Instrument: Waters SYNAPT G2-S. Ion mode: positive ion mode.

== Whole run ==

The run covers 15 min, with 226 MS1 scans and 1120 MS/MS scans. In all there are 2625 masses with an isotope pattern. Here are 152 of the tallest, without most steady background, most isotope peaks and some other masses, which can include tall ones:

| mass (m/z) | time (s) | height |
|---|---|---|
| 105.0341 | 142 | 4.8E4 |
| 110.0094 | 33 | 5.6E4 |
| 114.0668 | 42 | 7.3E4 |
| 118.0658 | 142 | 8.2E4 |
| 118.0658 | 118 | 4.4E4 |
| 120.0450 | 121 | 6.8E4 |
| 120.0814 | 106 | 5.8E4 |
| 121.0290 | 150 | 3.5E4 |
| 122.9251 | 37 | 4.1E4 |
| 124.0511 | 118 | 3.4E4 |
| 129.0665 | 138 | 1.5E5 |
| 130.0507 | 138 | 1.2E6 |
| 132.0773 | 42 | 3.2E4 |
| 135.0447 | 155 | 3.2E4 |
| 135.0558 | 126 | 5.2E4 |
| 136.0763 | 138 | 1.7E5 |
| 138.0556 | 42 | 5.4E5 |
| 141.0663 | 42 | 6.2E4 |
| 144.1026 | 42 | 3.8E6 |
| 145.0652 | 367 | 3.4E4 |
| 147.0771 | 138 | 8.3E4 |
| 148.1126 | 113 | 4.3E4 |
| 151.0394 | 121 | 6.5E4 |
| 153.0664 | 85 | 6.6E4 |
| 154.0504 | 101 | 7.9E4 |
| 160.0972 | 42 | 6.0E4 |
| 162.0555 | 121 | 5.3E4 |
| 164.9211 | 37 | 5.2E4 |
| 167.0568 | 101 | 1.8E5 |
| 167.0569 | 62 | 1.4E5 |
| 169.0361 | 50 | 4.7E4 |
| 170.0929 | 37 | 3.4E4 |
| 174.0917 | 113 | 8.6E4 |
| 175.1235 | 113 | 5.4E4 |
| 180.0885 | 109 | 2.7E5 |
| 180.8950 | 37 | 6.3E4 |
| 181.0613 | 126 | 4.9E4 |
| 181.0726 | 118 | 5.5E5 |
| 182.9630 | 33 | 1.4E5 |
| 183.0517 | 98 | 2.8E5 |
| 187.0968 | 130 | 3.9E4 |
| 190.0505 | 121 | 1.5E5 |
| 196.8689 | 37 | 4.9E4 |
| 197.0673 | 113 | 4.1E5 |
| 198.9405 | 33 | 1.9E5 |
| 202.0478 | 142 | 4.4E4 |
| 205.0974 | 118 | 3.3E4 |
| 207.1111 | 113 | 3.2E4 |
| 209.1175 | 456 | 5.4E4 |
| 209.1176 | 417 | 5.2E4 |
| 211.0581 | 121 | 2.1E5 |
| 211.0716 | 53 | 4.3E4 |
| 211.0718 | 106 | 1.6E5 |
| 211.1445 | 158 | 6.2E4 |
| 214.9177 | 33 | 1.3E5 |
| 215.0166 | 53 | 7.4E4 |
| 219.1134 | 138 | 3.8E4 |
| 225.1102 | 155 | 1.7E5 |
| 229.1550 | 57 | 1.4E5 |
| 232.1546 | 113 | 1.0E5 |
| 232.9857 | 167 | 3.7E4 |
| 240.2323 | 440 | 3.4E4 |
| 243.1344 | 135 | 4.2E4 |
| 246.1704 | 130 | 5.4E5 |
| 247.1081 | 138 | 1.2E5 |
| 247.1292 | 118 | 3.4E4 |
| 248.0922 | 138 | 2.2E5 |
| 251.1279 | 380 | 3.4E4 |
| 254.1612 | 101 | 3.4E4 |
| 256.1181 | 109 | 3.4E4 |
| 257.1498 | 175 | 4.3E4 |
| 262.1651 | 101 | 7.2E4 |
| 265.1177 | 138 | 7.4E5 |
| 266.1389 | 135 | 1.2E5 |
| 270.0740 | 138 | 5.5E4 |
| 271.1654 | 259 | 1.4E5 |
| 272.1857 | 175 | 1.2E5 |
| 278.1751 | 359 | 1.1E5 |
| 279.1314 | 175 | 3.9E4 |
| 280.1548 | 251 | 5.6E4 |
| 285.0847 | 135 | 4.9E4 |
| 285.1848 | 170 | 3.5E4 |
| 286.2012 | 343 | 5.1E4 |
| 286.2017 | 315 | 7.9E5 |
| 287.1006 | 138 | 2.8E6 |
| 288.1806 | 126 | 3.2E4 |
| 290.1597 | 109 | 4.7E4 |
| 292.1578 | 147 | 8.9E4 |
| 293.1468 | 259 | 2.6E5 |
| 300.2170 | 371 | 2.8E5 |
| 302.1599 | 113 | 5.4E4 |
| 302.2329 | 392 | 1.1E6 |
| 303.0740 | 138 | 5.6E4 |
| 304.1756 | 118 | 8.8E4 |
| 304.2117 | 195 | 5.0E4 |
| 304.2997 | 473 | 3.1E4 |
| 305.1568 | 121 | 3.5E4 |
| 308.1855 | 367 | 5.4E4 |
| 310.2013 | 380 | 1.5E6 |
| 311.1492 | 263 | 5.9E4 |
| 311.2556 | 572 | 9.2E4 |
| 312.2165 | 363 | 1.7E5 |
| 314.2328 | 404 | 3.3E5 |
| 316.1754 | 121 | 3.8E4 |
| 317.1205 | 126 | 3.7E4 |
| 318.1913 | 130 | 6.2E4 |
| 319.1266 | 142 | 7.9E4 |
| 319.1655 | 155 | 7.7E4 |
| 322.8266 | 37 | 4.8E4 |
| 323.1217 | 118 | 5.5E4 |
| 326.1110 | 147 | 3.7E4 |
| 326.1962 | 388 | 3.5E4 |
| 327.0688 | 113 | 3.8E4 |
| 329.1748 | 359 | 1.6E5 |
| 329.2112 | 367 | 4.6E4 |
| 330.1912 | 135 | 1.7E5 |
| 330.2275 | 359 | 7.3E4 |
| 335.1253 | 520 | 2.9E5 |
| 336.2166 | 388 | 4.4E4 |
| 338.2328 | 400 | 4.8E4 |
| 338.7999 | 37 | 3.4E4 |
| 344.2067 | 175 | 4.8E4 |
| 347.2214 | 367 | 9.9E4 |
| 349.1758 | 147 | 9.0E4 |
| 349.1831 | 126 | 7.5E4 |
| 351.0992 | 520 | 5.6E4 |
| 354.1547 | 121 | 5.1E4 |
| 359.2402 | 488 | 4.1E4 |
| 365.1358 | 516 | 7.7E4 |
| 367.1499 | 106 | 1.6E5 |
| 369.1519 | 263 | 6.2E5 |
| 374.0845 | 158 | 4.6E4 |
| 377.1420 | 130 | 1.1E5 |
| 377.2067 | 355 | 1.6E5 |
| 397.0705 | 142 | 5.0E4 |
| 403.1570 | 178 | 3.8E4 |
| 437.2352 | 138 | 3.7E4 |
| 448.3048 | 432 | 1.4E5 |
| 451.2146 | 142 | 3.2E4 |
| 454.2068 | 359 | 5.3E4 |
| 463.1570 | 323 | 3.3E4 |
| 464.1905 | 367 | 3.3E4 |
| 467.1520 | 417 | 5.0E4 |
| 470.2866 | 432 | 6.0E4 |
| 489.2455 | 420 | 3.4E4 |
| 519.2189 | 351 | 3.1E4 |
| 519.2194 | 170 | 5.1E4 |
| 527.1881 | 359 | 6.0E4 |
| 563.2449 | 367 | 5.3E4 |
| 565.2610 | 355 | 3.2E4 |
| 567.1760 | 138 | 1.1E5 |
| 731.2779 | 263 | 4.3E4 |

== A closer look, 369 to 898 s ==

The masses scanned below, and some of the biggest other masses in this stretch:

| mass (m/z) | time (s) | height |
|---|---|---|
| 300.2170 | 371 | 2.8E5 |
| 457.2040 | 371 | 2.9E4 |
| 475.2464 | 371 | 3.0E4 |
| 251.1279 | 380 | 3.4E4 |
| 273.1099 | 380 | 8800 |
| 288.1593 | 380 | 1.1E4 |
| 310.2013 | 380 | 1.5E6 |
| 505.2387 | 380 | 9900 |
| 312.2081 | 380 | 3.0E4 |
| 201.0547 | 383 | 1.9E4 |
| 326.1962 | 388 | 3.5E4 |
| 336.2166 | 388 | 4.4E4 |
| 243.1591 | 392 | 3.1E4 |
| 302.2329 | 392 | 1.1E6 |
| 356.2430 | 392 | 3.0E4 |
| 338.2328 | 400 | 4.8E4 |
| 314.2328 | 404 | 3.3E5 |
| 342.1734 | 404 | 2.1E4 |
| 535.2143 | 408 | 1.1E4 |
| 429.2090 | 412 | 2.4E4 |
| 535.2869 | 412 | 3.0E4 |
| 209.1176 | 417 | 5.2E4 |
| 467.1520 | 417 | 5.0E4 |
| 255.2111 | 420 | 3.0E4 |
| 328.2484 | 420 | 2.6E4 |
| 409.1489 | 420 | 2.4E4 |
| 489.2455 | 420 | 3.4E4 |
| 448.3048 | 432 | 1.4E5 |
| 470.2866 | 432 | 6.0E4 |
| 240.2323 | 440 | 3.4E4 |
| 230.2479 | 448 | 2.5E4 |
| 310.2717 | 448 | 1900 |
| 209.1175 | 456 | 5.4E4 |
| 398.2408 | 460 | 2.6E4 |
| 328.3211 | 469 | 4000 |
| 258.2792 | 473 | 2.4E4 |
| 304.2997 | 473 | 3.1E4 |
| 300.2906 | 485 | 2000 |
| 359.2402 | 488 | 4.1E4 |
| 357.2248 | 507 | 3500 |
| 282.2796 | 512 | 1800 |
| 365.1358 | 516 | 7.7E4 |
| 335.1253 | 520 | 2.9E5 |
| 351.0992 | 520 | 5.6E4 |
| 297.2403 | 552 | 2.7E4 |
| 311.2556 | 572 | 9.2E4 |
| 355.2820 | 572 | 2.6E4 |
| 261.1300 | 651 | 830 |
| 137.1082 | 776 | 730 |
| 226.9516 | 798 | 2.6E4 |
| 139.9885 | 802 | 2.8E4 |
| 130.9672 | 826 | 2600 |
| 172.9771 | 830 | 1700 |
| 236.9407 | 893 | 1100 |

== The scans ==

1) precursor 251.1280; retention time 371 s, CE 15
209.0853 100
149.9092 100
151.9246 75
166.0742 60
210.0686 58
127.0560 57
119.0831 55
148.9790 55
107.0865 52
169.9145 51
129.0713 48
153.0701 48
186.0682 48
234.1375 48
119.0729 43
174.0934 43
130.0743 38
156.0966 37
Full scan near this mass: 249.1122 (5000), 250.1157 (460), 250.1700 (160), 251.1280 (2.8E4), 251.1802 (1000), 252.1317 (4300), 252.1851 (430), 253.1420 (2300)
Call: Best ion formula, uncertain: C14H19O4+. This scan alone may not settle the call. Some main peaks are unassigned, so the spectrum may be mixed.

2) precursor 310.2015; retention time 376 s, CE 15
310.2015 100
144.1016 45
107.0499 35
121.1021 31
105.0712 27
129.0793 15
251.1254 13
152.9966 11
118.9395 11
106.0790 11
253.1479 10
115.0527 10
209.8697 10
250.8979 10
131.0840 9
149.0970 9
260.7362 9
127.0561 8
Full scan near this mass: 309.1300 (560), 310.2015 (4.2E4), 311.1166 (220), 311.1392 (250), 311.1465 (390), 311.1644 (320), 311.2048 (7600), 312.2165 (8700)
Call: Best ion formula, uncertain: C17H28NO4+.

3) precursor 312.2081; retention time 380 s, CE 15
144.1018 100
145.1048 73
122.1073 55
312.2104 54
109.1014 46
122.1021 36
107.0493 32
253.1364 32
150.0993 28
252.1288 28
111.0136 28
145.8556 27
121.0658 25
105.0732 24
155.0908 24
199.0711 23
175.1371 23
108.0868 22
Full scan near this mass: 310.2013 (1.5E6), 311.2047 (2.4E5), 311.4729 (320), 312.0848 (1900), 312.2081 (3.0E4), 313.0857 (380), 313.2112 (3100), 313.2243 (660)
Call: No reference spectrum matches. No confident formula. Neutral losses: C3H9N to 253.1364. Low-mass fragments fit 121.0658 C8H9O+, 109.1014 C8H13+.

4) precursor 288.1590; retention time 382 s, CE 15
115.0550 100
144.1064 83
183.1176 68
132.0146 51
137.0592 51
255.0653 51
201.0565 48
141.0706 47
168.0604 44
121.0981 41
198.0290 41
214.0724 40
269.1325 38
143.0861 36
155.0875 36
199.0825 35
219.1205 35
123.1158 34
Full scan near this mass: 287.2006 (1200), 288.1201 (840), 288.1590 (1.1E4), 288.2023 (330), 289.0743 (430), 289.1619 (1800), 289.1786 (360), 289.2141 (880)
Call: Best ion formula, uncertain: C17H22NO3+. Some main peaks are unassigned, so the spectrum may be mixed.

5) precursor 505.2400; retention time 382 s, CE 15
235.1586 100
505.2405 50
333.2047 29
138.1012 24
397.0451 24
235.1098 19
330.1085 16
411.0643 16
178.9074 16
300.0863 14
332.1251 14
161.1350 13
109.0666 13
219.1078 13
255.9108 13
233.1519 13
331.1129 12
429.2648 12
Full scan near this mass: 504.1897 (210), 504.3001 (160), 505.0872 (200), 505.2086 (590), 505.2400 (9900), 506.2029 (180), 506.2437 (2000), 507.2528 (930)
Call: Best ion formula, uncertain: C25H38NaO9+. This scan alone may not settle the call. Some main peaks are unassigned, so the spectrum may be mixed.

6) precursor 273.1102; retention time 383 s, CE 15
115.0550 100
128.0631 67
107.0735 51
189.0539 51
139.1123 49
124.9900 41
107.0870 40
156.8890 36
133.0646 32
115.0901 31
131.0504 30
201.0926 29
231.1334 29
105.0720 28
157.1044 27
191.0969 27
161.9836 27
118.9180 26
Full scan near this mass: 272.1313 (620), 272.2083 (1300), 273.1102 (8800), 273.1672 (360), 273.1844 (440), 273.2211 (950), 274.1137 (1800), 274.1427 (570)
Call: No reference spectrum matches. No confident formula. Low-mass fragments fit 115.0550 C9H7+, 107.0870 C8H11+.

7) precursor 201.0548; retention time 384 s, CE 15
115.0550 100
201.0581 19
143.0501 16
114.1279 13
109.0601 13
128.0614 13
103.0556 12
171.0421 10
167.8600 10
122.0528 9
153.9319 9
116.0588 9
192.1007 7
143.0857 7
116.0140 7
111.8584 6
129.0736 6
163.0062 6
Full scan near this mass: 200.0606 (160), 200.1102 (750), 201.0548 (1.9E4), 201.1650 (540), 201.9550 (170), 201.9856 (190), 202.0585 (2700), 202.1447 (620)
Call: Best ion formula, uncertain: C12H9O3+.
Peaks:
  143.0501: C10H7O+ loss of C2H2O2
  115.0550: C9H7+ loss of C3H2O3
  103.0556: C8H7+ loss of C4H2O3
Chance of each structure for C12H10O4 [M+H-H2O]+:
  Piperic Acid, O=C(O)C=CC=Cc1ccc2c(c1)OCO2, p=19%
  not listed, p=81%

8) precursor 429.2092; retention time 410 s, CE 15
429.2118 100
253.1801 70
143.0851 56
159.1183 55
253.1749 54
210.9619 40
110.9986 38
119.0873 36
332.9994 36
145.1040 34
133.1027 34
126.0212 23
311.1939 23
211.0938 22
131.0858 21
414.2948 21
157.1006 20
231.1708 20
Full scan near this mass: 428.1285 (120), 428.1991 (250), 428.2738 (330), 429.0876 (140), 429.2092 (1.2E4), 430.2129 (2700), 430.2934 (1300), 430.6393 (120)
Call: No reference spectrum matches. No confident formula. Neutral losses: C6H8O6 to 253.1801. Low-mass fragments fit 131.0858 C10H11+.

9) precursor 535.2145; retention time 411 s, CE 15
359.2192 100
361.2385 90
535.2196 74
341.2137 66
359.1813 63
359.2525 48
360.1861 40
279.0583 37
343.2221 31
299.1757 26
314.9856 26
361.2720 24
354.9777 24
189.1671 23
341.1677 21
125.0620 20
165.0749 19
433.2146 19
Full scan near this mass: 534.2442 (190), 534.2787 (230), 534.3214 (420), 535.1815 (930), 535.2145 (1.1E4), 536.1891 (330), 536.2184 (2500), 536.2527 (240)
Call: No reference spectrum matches. No confident formula. Neutral losses: C6H8O6 to 359.1813.

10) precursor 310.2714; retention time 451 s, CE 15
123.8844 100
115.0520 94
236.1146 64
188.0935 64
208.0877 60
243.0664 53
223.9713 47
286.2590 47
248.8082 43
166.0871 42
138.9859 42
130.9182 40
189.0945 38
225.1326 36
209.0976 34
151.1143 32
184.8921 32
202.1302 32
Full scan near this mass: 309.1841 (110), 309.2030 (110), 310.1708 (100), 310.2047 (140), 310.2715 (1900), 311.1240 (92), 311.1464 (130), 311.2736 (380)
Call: Best ion formula, uncertain: C17H37NNaO2+. Another ion of the same compound would help confirm this. Some main peaks are unassigned, so the spectrum may be mixed.

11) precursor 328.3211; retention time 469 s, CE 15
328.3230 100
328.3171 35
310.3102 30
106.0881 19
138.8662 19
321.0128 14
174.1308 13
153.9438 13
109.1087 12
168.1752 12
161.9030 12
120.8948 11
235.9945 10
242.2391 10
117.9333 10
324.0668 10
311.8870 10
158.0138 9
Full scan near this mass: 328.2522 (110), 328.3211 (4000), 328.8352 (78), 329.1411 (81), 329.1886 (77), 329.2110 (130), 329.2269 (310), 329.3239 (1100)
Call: Best ion formula, uncertain: C20H42NO2+.

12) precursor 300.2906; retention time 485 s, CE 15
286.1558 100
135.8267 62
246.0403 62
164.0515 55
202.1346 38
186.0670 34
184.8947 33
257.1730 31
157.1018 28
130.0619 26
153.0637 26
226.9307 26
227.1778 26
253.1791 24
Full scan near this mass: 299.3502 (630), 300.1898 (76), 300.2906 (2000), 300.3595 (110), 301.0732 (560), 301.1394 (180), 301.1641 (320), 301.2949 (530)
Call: Best ion formula, uncertain: C18H38NO2+. This scan alone may not settle the call. Some main peaks are unassigned, so the spectrum may be mixed.

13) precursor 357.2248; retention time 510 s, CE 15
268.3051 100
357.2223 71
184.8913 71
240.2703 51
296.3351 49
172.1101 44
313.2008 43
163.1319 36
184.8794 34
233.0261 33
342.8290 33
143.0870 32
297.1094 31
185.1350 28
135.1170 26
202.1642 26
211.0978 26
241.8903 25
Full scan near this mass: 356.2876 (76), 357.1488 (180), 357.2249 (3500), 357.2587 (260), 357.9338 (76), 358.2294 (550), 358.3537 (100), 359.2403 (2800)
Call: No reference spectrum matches. No confident formula. Low-mass fragments fit 163.1319 C8H19O3+, 135.1170 C10H15+.

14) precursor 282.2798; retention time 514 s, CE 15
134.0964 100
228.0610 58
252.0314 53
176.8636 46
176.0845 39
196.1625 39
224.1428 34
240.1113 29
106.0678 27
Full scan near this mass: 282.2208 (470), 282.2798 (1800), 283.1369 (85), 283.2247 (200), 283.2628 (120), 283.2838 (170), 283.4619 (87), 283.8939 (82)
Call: Best ion formula, uncertain: C18H36NO+.

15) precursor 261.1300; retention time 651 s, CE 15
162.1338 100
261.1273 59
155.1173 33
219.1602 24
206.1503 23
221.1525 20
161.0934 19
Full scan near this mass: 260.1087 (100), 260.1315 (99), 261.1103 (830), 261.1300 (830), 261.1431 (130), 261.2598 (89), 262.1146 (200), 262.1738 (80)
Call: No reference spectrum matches. No confident formula. The spectrum may be mixed.

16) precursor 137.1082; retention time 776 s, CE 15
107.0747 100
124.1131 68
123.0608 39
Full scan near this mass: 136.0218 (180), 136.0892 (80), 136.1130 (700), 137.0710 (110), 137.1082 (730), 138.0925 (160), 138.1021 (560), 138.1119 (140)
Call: Ion formula C8H13N2+; adduct and structure open. This scan alone may not settle the call. Some main peaks are unassigned, so the spectrum may be mixed.

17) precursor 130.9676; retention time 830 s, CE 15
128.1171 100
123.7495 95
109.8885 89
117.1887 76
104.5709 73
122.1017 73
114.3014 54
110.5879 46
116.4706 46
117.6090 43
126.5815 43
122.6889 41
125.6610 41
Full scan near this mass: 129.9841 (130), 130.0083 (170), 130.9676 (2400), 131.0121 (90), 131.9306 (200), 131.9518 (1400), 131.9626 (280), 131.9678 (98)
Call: Reads as inorganic or metal-containing ion. This scan alone may not settle the call.

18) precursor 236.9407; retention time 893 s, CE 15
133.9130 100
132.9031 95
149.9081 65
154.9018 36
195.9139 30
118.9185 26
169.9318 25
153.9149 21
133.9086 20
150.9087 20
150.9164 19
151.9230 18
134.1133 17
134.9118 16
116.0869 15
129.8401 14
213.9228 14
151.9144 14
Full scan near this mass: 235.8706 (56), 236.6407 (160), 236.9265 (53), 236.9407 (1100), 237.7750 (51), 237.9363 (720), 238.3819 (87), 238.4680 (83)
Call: Reads as inorganic or metal-containing ion.

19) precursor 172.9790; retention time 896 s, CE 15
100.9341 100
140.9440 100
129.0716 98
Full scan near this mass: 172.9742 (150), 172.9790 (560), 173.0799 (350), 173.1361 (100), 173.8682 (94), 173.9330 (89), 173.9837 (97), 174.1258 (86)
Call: Reads as inorganic or metal-containing ion. This scan alone may not settle the call. The spectrum may be mixed.

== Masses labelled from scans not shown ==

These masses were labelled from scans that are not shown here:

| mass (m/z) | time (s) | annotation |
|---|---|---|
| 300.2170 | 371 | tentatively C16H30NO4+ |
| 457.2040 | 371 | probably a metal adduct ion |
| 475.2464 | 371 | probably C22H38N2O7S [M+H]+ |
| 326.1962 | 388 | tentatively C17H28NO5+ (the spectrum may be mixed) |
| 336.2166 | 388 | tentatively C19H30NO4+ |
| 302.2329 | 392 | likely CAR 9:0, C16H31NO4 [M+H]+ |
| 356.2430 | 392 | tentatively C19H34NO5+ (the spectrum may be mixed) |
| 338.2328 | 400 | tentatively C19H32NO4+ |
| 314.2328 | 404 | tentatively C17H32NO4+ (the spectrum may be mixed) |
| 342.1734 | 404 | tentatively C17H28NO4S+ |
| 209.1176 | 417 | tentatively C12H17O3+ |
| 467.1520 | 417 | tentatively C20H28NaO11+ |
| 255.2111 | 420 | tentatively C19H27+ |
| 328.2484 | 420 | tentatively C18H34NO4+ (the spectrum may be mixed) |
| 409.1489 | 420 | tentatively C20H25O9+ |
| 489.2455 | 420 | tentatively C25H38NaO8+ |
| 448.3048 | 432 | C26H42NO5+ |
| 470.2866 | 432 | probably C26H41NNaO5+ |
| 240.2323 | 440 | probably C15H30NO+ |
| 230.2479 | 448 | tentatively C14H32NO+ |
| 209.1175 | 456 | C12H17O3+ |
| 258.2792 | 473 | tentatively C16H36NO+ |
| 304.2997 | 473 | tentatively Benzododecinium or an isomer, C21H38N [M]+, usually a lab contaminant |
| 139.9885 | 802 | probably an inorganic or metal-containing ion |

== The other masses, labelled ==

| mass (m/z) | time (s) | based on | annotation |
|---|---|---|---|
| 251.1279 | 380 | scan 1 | tentatively C14H19O4+ (the spectrum may be mixed) |
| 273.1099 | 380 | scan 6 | unlabelled |
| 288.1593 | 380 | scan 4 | tentatively C17H22NO3+ (the spectrum may be mixed) |
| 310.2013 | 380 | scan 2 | tentatively C17H28NO4+ |
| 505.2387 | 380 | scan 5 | tentatively C25H38NaO9+ (the spectrum may be mixed) |
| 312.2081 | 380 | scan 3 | unlabelled |
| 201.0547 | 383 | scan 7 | tentatively C12H9O3+ |
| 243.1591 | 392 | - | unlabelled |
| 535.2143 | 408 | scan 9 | unlabelled |
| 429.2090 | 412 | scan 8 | unlabelled |
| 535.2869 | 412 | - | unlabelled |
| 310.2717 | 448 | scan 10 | tentatively C17H37NNaO2+ (the spectrum may be mixed) |
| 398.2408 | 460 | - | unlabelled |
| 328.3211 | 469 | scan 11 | tentatively C20H42NO2+ |
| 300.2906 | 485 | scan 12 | tentatively C18H38NO2+ (the spectrum may be mixed) |
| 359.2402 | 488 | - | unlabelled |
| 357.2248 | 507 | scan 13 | unlabelled |
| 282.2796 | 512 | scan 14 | tentatively C18H36NO+ |
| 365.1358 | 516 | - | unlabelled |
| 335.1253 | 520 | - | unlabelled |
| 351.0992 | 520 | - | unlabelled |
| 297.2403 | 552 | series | probably an ethoxylated polymer, one of a series 44.026 Da apart in neutral mass |
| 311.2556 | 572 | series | probably an ethoxylated polymer, one of a series 44.026 Da apart in neutral mass |
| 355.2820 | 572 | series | probably an ethoxylated polymer, one of a series 44.026 Da apart in neutral mass |
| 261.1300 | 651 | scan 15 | unlabelled |
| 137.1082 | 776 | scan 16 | probably C8H13N2+ (the spectrum may be mixed) |
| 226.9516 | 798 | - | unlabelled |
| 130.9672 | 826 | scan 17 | probably an inorganic or metal-containing ion |
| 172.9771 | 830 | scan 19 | probably an inorganic or metal-containing ion |
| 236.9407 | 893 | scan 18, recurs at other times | probably an inorganic or metal-containing ion (perhaps background, or a peak's tail) |